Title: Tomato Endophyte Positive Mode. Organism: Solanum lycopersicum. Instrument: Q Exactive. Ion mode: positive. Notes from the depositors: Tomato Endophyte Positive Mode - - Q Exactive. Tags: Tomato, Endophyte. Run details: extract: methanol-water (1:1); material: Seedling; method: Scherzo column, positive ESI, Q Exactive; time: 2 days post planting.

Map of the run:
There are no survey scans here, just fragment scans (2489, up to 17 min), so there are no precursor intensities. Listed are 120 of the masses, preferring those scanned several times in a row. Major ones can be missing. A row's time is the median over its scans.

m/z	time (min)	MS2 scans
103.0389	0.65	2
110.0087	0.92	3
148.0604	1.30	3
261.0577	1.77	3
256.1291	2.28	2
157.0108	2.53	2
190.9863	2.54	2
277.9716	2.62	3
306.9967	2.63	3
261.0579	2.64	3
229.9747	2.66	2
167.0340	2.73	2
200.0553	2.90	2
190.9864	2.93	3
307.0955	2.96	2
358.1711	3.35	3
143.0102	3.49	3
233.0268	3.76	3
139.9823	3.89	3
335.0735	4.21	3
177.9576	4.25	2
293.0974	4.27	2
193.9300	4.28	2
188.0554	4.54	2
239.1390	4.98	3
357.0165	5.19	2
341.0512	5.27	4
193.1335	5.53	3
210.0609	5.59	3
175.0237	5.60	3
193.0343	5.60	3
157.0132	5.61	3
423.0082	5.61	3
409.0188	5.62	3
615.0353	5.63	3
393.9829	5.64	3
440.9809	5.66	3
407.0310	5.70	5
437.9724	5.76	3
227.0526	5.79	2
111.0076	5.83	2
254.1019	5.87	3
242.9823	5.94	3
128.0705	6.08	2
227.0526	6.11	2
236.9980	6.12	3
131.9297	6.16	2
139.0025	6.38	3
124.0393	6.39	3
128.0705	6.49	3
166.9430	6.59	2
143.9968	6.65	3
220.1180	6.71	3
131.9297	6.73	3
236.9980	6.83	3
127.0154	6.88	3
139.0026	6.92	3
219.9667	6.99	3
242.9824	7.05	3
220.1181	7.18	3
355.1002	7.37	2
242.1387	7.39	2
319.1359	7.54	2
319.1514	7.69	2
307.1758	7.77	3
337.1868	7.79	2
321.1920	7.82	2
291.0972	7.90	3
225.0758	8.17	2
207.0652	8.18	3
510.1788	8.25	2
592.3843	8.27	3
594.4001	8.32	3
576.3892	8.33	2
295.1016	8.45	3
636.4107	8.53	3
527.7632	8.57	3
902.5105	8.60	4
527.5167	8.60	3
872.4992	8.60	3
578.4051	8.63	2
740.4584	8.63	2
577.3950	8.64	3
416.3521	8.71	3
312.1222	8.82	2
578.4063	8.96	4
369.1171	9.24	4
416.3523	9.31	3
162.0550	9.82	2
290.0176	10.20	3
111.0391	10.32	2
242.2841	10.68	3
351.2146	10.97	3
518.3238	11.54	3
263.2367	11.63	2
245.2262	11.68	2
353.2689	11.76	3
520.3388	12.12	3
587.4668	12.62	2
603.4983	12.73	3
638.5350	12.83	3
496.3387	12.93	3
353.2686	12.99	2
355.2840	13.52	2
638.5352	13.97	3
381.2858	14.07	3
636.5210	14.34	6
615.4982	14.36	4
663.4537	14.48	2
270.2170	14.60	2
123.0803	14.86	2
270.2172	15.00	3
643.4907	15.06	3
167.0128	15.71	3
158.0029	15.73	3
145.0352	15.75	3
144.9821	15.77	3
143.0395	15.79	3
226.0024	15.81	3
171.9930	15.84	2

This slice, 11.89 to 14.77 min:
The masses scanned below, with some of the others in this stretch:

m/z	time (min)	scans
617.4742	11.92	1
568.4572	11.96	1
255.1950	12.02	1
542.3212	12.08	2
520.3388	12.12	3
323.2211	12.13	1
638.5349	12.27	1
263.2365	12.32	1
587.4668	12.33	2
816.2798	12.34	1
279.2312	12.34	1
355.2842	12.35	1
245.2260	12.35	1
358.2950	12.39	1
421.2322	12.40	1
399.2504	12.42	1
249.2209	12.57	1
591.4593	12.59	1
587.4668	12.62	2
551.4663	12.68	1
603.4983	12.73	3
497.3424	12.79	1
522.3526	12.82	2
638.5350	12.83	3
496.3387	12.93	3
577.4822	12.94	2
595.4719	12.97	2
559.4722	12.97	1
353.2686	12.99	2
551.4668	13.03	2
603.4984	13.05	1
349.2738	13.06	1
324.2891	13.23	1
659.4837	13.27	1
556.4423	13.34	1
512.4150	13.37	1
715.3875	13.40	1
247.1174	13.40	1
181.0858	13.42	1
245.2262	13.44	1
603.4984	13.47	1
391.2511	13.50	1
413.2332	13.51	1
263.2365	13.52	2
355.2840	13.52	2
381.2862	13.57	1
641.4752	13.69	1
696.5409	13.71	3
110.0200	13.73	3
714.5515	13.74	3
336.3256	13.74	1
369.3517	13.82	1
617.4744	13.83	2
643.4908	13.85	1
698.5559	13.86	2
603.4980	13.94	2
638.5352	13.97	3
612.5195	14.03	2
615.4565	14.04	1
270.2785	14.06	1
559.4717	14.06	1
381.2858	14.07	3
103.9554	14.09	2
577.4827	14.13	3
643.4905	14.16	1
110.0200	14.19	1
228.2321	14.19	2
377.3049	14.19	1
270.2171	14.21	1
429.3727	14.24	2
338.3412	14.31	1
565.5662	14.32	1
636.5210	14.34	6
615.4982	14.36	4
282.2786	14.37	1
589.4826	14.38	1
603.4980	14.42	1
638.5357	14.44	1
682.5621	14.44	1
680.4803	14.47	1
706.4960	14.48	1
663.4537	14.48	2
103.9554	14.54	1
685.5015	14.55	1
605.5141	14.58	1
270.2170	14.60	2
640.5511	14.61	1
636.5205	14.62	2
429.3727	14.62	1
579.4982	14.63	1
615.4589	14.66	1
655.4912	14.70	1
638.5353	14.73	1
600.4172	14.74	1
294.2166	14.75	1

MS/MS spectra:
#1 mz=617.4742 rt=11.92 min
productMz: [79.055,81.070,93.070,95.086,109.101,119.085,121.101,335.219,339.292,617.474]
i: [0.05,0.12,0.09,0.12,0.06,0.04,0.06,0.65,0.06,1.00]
Best ion formula, uncertain: C36H66NaO6+.
Annotated peaks:
  79.055 = C6H7+
  81.070 = C6H9+
  93.070 = C7H9+
  95.086 = C7H11+
  109.101 = C8H13+
  119.085 = C9H11+
  121.101 = C9H13+
  335.219 = C18H32NaO4+
  617.474 = C36H66NaO6+ (precursor)

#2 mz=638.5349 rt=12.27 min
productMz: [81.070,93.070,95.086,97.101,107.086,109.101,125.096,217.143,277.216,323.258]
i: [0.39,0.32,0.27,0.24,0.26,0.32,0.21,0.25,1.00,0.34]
Best ion formula, uncertain: C38H72NO6+.
Annotated peaks:
  81.070 = C6H9+
  93.070 = C7H9+
  95.086 = C7H11+
  97.101 = C7H13+
  107.086 = C8H11+
  109.101 = C8H13+
  125.096 = C8H13O+
  217.143 = C11H21O4+
  277.216 = C18H29O2+
  323.258 = C20H35O3+

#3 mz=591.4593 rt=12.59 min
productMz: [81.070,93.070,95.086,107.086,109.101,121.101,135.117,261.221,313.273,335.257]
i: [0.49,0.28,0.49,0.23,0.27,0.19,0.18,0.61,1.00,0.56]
Low-mass fragments fit 135.117 C10H15+, 121.101 C9H13+, 109.101 C8H13+, 107.086 C8H11+, 95.086 C7H11+, 93.070 C7H9+, 81.070 C6H9+. Ranked ion formulas (unconfirmed): C36H63O6+, score 0.21. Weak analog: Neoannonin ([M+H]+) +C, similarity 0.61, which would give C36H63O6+.

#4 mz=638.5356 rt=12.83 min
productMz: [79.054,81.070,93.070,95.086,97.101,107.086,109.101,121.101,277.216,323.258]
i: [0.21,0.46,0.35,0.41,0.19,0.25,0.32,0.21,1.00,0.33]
Best ion formula, uncertain: C38H72NO6+.
Annotated peaks:
  79.054 = C6H7+
  81.070 = C6H9+
  93.070 = C7H9+
  95.086 = C7H11+
  97.101 = C7H13+
  107.086 = C8H11+
  109.101 = C8H13+
  121.101 = C9H13+
  277.216 = C18H29O2+
  323.258 = C20H35O3+

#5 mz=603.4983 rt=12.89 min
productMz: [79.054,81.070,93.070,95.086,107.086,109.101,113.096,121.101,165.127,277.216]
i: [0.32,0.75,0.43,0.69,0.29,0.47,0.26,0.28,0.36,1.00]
Best ion formula, uncertain: C38H67O5+.
Annotated peaks:
  79.054 = C6H7+
  81.070 = C6H9+
  93.070 = C7H9+
  95.086 = C7H11+
  107.086 = C8H11+
  109.101 = C8H13+
  113.096 = C7H13O+
  121.101 = C9H13+
  165.127 = C11H17O+
  277.216 = C18H29O2+

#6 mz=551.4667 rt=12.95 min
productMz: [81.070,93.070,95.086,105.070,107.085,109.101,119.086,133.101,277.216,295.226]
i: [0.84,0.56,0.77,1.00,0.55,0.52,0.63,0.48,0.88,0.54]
Best ion formula, uncertain: C34H63O5+.
Annotated peaks:
  81.070 = C6H9+
  93.070 = C7H9+
  95.086 = C7H11+
  105.070 = C8H9+
  107.085 = C8H11+
  109.101 = C8H13+
  119.086 = C9H11+
  133.101 = C10H13+
  277.216 = C18H29O2+
  295.226 = C18H31O3+

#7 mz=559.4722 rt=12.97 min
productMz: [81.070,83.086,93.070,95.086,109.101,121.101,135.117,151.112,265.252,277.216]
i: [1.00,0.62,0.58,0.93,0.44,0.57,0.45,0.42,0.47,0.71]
The ion is C36H63O4+.
Annotated peaks:
  81.070 = C6H9+
  83.086 = C6H11+
  93.070 = C7H9+
  95.086 = C7H11+
  109.101 = C8H13+
  121.101 = C9H13+
  135.117 = C10H15+
  151.112 = C10H15O+
  265.252 = C18H33O+
  277.216 = C18H29O2+

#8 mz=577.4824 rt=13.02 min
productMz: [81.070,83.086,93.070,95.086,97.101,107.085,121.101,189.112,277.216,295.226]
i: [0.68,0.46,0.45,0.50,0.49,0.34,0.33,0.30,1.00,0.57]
The ion is C36H65O5+. Another ion of the same compound would help confirm this.
Annotated peaks:
  81.070 = C6H9+
  83.086 = C6H11+
  93.070 = C7H9+
  95.086 = C7H11+
  97.101 = C7H13+
  107.085 = C8H11+
  121.101 = C9H13+
  189.112 = C9H17O4+
  277.216 = C18H29O2+
  295.226 = C18H31O3+

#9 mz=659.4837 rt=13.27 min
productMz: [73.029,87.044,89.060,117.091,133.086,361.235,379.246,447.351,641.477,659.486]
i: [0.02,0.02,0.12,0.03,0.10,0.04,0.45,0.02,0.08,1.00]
Low-mass fragments fit 133.086 C6H13O3+, 117.091 C6H13O2+, 89.060 C4H9O2+. Commonly read as 133.086 (polyethylene glycol unit), 89.060 (polyethylene glycol unit), though other structures fit.

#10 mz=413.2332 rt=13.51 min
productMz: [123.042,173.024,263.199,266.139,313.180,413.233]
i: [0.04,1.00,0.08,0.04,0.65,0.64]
Likely formula C20H38O5S ([M+Na]+, ion C20H38NaO5S+). Class: Carboxylic acids and derivatives. Another ion of the same compound would help confirm this.
Annotated peaks:
  173.024 = C5H10NaO3S+
  263.199 = C15H28NaO2+ loss of C5H10O3S
  313.180 = C15H30NaO3S+ loss of C5H8O2
  413.233 = C20H38NaO5S+ (precursor)

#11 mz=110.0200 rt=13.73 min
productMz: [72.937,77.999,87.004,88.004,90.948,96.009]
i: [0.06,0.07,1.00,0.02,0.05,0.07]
Likely inorganic or metal-containing ion.

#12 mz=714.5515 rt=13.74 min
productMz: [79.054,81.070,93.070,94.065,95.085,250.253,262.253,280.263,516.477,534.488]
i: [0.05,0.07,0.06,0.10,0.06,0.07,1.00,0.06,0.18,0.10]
A weak lead: HexCer 34:2;O3, C40H75NO9, [M+H]+.
Annotated peaks:
  79.054 = C6H7+
  81.070 = C6H9+
  93.070 = C7H9+
  94.065 = C6H8N+
  95.085 = C7H11+
  250.253 = C17H32N+
  262.253 = C18H32N+
  280.263 = C18H34NO+
  516.477 = C34H62NO2+ loss of C6H14O7
  534.488 = C34H64NO3+ loss of C6H12O6

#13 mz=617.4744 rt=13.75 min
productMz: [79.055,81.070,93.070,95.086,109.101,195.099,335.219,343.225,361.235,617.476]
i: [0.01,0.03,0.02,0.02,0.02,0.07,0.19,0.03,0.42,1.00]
Likely formula C36H66O6 ([M+Na]+, ion C36H66NaO6+).
Annotated peaks:
  81.070 = C6H9+
  95.086 = C7H11+
  109.101 = C8H13+
  195.099 = C9H16NaO3+
  335.219 = C18H32NaO4+
  343.225 = C20H32NaO3+
  361.235 = C20H34NaO4+
  617.476 = C36H66NaO6+ (precursor)

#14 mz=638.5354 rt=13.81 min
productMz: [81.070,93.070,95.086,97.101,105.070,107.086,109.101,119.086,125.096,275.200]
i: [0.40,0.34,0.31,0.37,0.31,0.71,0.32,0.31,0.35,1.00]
Best ion formula, uncertain: C38H72NO6+. Another ion of the same compound would help confirm this.
Annotated peaks:
  81.070 = C6H9+
  93.070 = C7H9+
  95.086 = C7H11+
  97.101 = C7H13+
  105.070 = C8H9+
  107.086 = C8H11+
  109.101 = C8H13+
  119.086 = C9H11+
  125.096 = C8H13O+
  275.200 = C18H27O2+

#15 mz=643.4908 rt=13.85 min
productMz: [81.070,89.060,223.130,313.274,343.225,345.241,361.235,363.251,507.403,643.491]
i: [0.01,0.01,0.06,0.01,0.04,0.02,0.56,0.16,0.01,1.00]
Best ion formula, uncertain: C38H68NaO6+.
Annotated peaks:
  223.130 = C11H20NaO3+
  343.225 = C20H32NaO3+
  361.235 = C20H34NaO4+
  363.251 = C20H36NaO4+
  643.491 = C38H68NaO6+ (precursor)

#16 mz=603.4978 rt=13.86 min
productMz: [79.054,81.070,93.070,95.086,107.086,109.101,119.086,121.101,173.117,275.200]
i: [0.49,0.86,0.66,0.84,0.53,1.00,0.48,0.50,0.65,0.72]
Ranked ion formulas (unconfirmed): C38H67O5+, score 0.88. The first would be C38H66O5 as [M+H]+. Under C38H67O5+: peaks explained: 275.200 C18H27O2+, 173.117 C9H17O3+, 121.101 C9H13+, 119.086 C9H11+, 109.101 C8H13+, 107.086 C8H11+, 95.086 C7H11+, 93.070 C7H9+, 81.070 C6H9+, 79.054 C6H7+.

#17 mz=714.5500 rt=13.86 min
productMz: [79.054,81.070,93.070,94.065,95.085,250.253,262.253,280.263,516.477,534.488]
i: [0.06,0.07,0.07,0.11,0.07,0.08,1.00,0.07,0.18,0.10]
A weak lead: HexCer 34:2;O3, C40H75NO9, [M+H]+.
Annotated peaks:
  79.054 = C6H7+
  81.070 = C6H9+
  93.070 = C7H9+
  94.065 = C6H8N+
  95.085 = C7H11+
  250.253 = C17H32N+
  262.253 = C18H32N+
  280.263 = C18H34NO+
  516.477 = C34H62NO2+ loss of C6H14O7
  534.488 = C34H64NO3+ loss of C6H12O6

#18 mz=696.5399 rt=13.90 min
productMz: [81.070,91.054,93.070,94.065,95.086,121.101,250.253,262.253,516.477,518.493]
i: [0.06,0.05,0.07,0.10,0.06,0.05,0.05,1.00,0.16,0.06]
A weak lead: HexCer 34:3;O2, C40H73NO8, [M+H]+.
Annotated peaks:
  81.070 = C6H9+
  91.054 = C7H7+
  93.070 = C7H9+
  94.065 = C6H8N+
  95.086 = C7H11+
  121.101 = C9H13+
  250.253 = C17H32N+
  262.253 = C18H32N+
  516.477 = C34H62NO2+ loss of C6H12O6
  518.493 = C34H64NO2+ loss of C6H10O6

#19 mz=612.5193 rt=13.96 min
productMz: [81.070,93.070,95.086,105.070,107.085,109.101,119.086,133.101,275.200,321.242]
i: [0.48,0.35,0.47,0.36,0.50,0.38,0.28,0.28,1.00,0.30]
Best ion formula, uncertain: C36H70NO6+.
Annotated peaks:
  81.070 = C6H9+
  93.070 = C7H9+
  95.086 = C7H11+
  105.070 = C8H9+
  107.085 = C8H11+
  109.101 = C8H13+
  119.086 = C9H11+
  133.101 = C10H13+
  275.200 = C18H27O2+
  321.242 = C20H33O3+

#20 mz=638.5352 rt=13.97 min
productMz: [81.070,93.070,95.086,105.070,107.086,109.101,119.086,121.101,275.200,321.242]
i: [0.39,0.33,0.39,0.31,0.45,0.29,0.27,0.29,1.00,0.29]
Ranked ion formulas (unconfirmed): C38H72NO6+, score 0.87. The first would be C38H68O6 as [M+NH4]+. Under C38H72NO6+: fragment formulas: 321.242 C20H33O3+, 275.200 C18H27O2+, 121.101 C9H13+, 119.086 C9H11+, 109.101 C8H13+, 107.086 C8H11+, 105.070 C8H9+, 95.086 C7H11+, 93.070 C7H9+, 81.070 C6H9+.

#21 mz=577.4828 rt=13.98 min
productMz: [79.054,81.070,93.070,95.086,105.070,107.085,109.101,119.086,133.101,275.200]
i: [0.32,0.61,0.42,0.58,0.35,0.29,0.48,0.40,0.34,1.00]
Best ion formula, uncertain: C36H65O5+.
Annotated peaks:
  79.054 = C6H7+
  81.070 = C6H9+
  93.070 = C7H9+
  95.086 = C7H11+
  105.070 = C8H9+
  107.085 = C8H11+
  109.101 = C8H13+
  119.086 = C9H11+
  133.101 = C10H13+
  275.200 = C18H27O2+

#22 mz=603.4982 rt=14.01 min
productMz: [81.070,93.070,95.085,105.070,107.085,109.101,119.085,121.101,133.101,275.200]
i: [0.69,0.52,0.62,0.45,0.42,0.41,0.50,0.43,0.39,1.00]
Ranked ion formulas (unconfirmed): C38H67O5+, score 0.89. The first would be C38H66O5 as [M+H]+. Under C38H67O5+: assigned ions: 275.200 C18H27O2+, 133.101 C10H13+, 121.101 C9H13+, 119.085 C9H11+, 109.101 C8H13+, 107.085 C8H11+, 105.070 C8H9+, 95.085 C7H11+, 93.070 C7H9+, 81.070 C6H9+.

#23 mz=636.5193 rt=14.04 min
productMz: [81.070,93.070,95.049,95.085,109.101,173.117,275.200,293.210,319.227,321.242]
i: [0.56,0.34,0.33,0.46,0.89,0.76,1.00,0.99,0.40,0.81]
Best ion formula, uncertain: C38H70NO6+.
Annotated peaks:
  81.070 = C6H9+
  93.070 = C7H9+
  95.049 = C6H7O+
  95.085 = C7H11+
  109.101 = C8H13+
  173.117 = C9H17O3+
  275.200 = C18H27O2+
  293.210 = C18H29O3+
  319.227 = C20H31O3+
  321.242 = C20H33O3+

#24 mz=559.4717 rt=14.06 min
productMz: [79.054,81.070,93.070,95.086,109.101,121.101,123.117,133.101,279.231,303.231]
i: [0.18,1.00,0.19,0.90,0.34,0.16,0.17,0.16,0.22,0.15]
Best ion formula, uncertain: C36H63O4+.
Annotated peaks:
  79.054 = C6H7+
  81.070 = C6H9+
  93.070 = C7H9+
  95.086 = C7H11+
  109.101 = C8H13+
  121.101 = C9H13+
  123.117 = C9H15+
  133.101 = C10H13+
  279.231 = C18H31O2+
  303.231 = C20H31O2+

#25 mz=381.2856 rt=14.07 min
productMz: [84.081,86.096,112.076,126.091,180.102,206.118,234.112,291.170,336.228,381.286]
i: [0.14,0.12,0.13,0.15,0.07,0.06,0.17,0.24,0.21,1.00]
Precursor loses C2H7N to 336.228. Low-mass fragments fit 126.091 C7H12NO+, 112.076 C6H10NO+, 86.096 C5H12N+, 84.081 C5H10N+. Commonly read as 86.096 (leucine or isoleucine immonium), 84.081 (lysine or pipecolate immonium), though other structures fit. Ranked ion formulas (unconfirmed): C20H37N4O3+, score 0.17.

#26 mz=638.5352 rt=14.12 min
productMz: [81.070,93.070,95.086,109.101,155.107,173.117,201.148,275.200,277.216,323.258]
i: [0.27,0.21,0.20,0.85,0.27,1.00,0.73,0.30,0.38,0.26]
Ranked ion formulas (unconfirmed): C38H72NO6+, score 0.87. The first would be C38H68O6 as [M+NH4]+. Under C38H72NO6+: assigned product ions: 323.258 C20H35O3+, 277.216 C18H29O2+, 275.200 C18H27O2+, 201.148 C11H21O3+, 173.117 C9H17O3+, 155.107 C9H15O2+, 109.101 C8H13+, 95.086 C7H11+, 93.070 C7H9+, 81.070 C6H9+.

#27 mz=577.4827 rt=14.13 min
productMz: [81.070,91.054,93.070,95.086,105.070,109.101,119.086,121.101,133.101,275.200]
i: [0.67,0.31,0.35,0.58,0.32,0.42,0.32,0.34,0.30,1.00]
Best ion formula, uncertain: C36H65O5+.
Annotated peaks:
  81.070 = C6H9+
  91.054 = C7H7+
  93.070 = C7H9+
  95.086 = C7H11+
  105.070 = C8H9+
  109.101 = C8H13+
  119.086 = C9H11+
  121.101 = C9H13+
  133.101 = C10H13+
  275.200 = C18H27O2+

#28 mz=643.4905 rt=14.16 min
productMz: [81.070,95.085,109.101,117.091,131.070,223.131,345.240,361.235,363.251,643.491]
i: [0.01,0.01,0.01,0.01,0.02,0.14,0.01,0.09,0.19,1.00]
Best ion formula, uncertain: C38H68NaO6+.
Annotated peaks:
  81.070 = C6H9+
  117.091 = C6H13O2+
  131.070 = C6H11O3+
  223.131 = C11H20NaO3+
  345.240 = C20H34NaO3+
  361.235 = C20H34NaO4+
  363.251 = C20H36NaO4+
  643.491 = C38H68NaO6+ (precursor)

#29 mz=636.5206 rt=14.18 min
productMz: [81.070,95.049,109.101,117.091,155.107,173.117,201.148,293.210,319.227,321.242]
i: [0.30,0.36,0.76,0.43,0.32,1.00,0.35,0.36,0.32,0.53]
Ranked ion formulas (unconfirmed): C38H70NO6+, score 0.81. The first would be C38H66O6 as [M+NH4]+. Under C38H70NO6+: fragments: 321.242 C20H33O3+, 319.227 C20H31O3+, 293.210 C18H29O3+, 201.148 C11H21O3+, 173.117 C9H17O3+, 155.107 C9H15O2+, 117.091 C6H13O2+, 109.101 C8H13+, 95.049 C6H7O+, 81.070 C6H9+.

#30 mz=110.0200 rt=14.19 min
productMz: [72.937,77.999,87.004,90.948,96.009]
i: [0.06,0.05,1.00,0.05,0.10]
Likely inorganic or metal-containing ion.

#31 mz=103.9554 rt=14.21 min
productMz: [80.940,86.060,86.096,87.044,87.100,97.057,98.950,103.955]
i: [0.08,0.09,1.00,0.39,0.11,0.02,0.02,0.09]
Unknown.

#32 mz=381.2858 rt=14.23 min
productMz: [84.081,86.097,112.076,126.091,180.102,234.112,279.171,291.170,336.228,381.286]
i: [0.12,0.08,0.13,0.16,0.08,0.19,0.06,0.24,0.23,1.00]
Precursor loses C2H7N to 336.228. Low-mass fragments fit 126.091 C7H12NO+, 112.076 C6H10NO+, 86.097 C5H12N+, 84.081 C5H10N+. Commonly read as 86.097 (leucine or isoleucine immonium), 84.081 (lysine or pipecolate immonium), though other structures fit. Ranked ion formulas (unconfirmed): C20H37N4O3+, score 0.15.

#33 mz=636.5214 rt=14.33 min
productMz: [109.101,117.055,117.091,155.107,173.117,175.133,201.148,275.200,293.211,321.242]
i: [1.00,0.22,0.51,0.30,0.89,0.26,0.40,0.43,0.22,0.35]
Low-mass fragments fit 173.117 C9H17O3+, 155.107 C9H15O2+, 117.091 C6H13O2+, 117.055 C5H9O3+, 109.101 C8H13+. Ranked ion formulas (unconfirmed): C38H70NO6+, score 0.42.

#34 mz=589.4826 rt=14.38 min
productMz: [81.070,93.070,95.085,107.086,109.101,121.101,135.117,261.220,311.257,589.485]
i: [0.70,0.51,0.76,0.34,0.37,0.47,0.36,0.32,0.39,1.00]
The ion is C37H65O5+. Class: Glycerolipids.
Annotated peaks:
  81.070 = C6H9+
  93.070 = C7H9+
  95.085 = C7H11+
  107.086 = C8H11+
  109.101 = C8H13+
  121.101 = C9H13+
  135.117 = C10H15+
  261.220 = C18H29O+
  311.257 = C19H35O3+
  589.485 = C37H65O5+ (precursor)

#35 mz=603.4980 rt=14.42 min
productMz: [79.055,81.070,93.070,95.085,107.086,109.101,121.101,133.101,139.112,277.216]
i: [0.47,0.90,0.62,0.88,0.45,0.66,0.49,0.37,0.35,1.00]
Best ion formula, uncertain: C38H67O5+.
Annotated peaks:
  79.055 = C6H7+
  81.070 = C6H9+
  93.070 = C7H9+
  95.085 = C7H11+
  107.086 = C8H11+
  109.101 = C8H13+
  121.101 = C9H13+
  133.101 = C10H13+
  139.112 = C9H15O+
  277.216 = C18H29O2+

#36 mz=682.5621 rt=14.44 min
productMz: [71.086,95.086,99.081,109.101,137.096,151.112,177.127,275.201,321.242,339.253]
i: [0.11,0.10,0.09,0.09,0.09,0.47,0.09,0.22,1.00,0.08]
Ranked ion formulas (unconfirmed): C40H76NO7+, score 0.85. The first would be C40H75NO7 as [M+H]+. Under C40H76NO7+: assigned ions: 339.253 C20H35O4+, 321.242 C20H33O3+, 275.201 C18H27O2+, 177.127 C12H17O+, 151.112 C10H15O+, 137.096 C9H13O+, 109.101 C8H13+, 99.081 C6H11O+, 95.086 C7H11+, 71.086 C5H11+.

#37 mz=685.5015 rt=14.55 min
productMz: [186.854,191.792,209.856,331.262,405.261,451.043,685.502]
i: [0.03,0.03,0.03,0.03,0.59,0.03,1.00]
Best ion formula, uncertain: C40H70NaO7+.
Annotated peaks:
  405.261 = C22H38NaO5+
  685.502 = C40H70NaO7+ (precursor)

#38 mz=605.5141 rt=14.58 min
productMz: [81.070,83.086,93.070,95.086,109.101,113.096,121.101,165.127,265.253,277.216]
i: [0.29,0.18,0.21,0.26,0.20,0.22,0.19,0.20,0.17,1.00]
Likely formula C38H68O5 ([M+H]+, ion C38H69O5+).
Ranked candidates for C38H70O6 [M+H-H2O]+:
  CCCCCCC(O)CC=CCCCCCCCC(=O)OCCOC(=O)CCCCCCCC=CCC(O)CCCCCC, p=0.09
  not listed, p=0.91
Annotated peaks:
  81.070 = C6H9+
  83.086 = C6H11+
  93.070 = C7H9+
  95.086 = C7H11+
  109.101 = C8H13+
  113.096 = C7H13O+
  121.101 = C9H13+
  165.127 = C11H17O+
  265.253 = C18H33O+
  277.216 = C18H29O2+

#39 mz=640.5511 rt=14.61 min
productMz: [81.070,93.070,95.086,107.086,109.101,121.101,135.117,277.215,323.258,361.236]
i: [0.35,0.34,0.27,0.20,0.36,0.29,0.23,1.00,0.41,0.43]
Best ion formula, uncertain: C38H74NO6+.
Annotated peaks:
  81.070 = C6H9+
  93.070 = C7H9+
  95.086 = C7H11+
  107.086 = C8H11+
  109.101 = C8H13+
  121.101 = C9H13+
  135.117 = C10H15+
  277.215 = C18H29O2+
  323.258 = C20H35O3+

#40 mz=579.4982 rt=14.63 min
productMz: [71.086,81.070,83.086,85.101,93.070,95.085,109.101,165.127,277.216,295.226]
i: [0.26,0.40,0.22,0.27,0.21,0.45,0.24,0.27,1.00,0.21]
Ranked ion formulas (unconfirmed): C36H67O5+, score 0.90. Under C36H67O5+: assigned product ions: 295.226 C18H31O3+, 277.216 C18H29O2+, 165.127 C11H17O+, 109.101 C8H13+, 95.085 C7H11+, 93.070 C7H9+, 85.101 C6H13+, 83.086 C6H11+, 81.070 C6H9+, 71.086 C5H11+.

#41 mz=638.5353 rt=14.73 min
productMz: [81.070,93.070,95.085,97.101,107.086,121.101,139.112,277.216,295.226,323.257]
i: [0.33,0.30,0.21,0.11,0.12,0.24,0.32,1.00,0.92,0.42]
Ranked ion formulas (unconfirmed): C38H72NO6+, score 0.87. The first would be C38H68O6 as [M+NH4]+. Under C38H72NO6+: peaks explained: 323.257 C20H35O3+, 295.226 C18H31O3+, 277.216 C18H29O2+, 139.112 C9H15O+, 121.101 C9H13+, 107.086 C8H11+, 97.101 C7H13+, 95.085 C7H11+, 93.070 C7H9+, 81.070 C6H9+.

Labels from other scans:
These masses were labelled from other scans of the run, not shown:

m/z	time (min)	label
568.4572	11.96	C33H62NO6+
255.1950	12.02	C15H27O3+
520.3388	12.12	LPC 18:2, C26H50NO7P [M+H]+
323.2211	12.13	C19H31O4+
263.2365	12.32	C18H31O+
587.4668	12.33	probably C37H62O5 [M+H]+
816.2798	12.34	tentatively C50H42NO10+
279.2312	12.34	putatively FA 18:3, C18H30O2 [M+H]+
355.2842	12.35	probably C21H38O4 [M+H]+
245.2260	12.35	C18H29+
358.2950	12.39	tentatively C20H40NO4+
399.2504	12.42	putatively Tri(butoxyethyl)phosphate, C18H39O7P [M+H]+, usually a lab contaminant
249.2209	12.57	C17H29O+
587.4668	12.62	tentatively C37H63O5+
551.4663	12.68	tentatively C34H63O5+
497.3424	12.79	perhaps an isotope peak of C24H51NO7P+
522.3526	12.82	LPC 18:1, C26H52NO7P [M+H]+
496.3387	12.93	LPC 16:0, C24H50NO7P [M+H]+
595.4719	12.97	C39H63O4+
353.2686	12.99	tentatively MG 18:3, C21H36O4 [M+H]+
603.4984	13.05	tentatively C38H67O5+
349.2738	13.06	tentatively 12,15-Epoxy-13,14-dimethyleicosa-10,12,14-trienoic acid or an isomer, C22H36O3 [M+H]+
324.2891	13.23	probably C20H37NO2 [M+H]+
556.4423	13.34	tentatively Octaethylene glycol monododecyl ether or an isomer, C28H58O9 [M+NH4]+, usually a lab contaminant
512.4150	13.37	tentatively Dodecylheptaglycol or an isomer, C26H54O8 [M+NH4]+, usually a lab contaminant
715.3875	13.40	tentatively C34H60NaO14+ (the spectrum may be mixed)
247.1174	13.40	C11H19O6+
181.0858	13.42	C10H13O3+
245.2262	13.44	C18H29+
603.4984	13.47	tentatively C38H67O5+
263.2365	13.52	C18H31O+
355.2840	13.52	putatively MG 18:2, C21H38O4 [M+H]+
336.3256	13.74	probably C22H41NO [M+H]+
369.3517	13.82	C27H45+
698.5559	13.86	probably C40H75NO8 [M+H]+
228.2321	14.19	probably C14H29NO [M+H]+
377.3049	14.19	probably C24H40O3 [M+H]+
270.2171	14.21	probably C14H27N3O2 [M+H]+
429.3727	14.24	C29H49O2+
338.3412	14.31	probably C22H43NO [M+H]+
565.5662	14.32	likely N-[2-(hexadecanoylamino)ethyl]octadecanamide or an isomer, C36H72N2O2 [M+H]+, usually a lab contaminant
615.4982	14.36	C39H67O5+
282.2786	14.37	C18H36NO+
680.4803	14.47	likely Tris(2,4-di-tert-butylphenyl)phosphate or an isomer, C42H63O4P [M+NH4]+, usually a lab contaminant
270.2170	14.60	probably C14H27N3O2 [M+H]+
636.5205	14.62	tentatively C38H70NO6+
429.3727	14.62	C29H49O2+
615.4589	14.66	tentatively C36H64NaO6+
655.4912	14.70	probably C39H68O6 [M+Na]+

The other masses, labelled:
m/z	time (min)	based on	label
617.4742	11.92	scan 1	tentatively C36H66NaO6+
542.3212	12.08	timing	probably [M+Na]+ of the molecule that gives 520.3388 (LPC 18:2)
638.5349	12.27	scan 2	tentatively C38H72NO6+
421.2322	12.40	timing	probably [M+Na]+ of the molecule that gives 399.2504 (putatively Tri(butoxyethyl)phosphate), usually a lab contaminant
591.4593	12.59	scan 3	no label
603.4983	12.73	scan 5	tentatively C38H67O5+
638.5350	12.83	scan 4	tentatively C38H72NO6+
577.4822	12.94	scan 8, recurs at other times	probably C36H65O5+ (perhaps background, or a peak's tail)
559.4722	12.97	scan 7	C36H63O4+
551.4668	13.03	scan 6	tentatively C34H63O5+
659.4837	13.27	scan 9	no label
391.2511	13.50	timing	probably [M+H]+ of the molecule that gives 413.2332 (C20H38O5S)
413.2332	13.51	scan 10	probably C20H38O5S [M+Na]+
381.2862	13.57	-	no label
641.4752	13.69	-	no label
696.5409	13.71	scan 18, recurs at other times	tentatively HexCer 34:3;O2, C40H73NO8 [M+H]+ (perhaps background, or a peak's tail)
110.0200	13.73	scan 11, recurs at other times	probably an inorganic or metal-containing ion (perhaps background, or a peak's tail)
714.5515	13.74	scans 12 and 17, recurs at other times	tentatively HexCer 34:2;O3, C40H75NO9 [M+H]+ (perhaps background, or a peak's tail)
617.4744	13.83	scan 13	probably C36H66O6 [M+Na]+
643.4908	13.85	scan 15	tentatively C38H68NaO6+
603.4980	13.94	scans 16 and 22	no label
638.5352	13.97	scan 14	tentatively C38H72NO6+
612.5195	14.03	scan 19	tentatively C36H70NO6+
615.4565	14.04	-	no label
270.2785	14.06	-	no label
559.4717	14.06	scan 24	tentatively C36H63O4+
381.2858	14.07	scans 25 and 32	no label
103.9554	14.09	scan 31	no label
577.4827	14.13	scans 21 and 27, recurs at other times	tentatively C36H65O5+ (perhaps background, or a peak's tail)
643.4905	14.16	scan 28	tentatively C38H68NaO6+
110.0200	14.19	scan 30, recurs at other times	probably an inorganic or metal-containing ion (perhaps background, or a peak's tail)
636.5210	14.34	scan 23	tentatively C38H70NO6+
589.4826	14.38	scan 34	C37H65O5+
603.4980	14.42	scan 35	tentatively C38H67O5+
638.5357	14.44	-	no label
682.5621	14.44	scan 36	no label
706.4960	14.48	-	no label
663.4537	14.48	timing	probably [M+H]+ of the molecule that gives 680.4803 (likely Tris(2,4-di-tert-butylphenyl)phosphate or an isomer), usually a lab contaminant
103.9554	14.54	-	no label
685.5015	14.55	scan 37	tentatively C40H70NaO7+
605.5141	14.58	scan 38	probably C38H68O5 [M+H]+
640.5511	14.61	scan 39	tentatively C38H74NO6+
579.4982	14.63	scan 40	no label
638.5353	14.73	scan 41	no label
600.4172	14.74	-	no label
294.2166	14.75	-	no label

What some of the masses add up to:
- At 12.12 min, 2 masses probably come from one molecule, LPC 18:2 (C26H50NO7P): 520.3388 [M+H]+ and 542.3212 [M+Na]+.
- At 12.42 min, 2 masses probably come from one molecule, putatively Tri(butoxyethyl)phosphate (C18H39O7P), usually a lab contaminant: 399.2504 [M+H]+ and 421.2322 [M+Na]+.
- At 13.51 min, 2 masses probably come from one molecule, C20H38O5S: 413.2332 [M+Na]+ and 391.2511 [M+H]+.
- At 14.47 min, 2 masses probably come from one molecule, likely Tris(2,4-di-tert-butylphenyl)phosphate or an isomer (C42H63O4P), usually a lab contaminant: 680.4803 [M+NH4]+ and 663.4537 [M+H]+.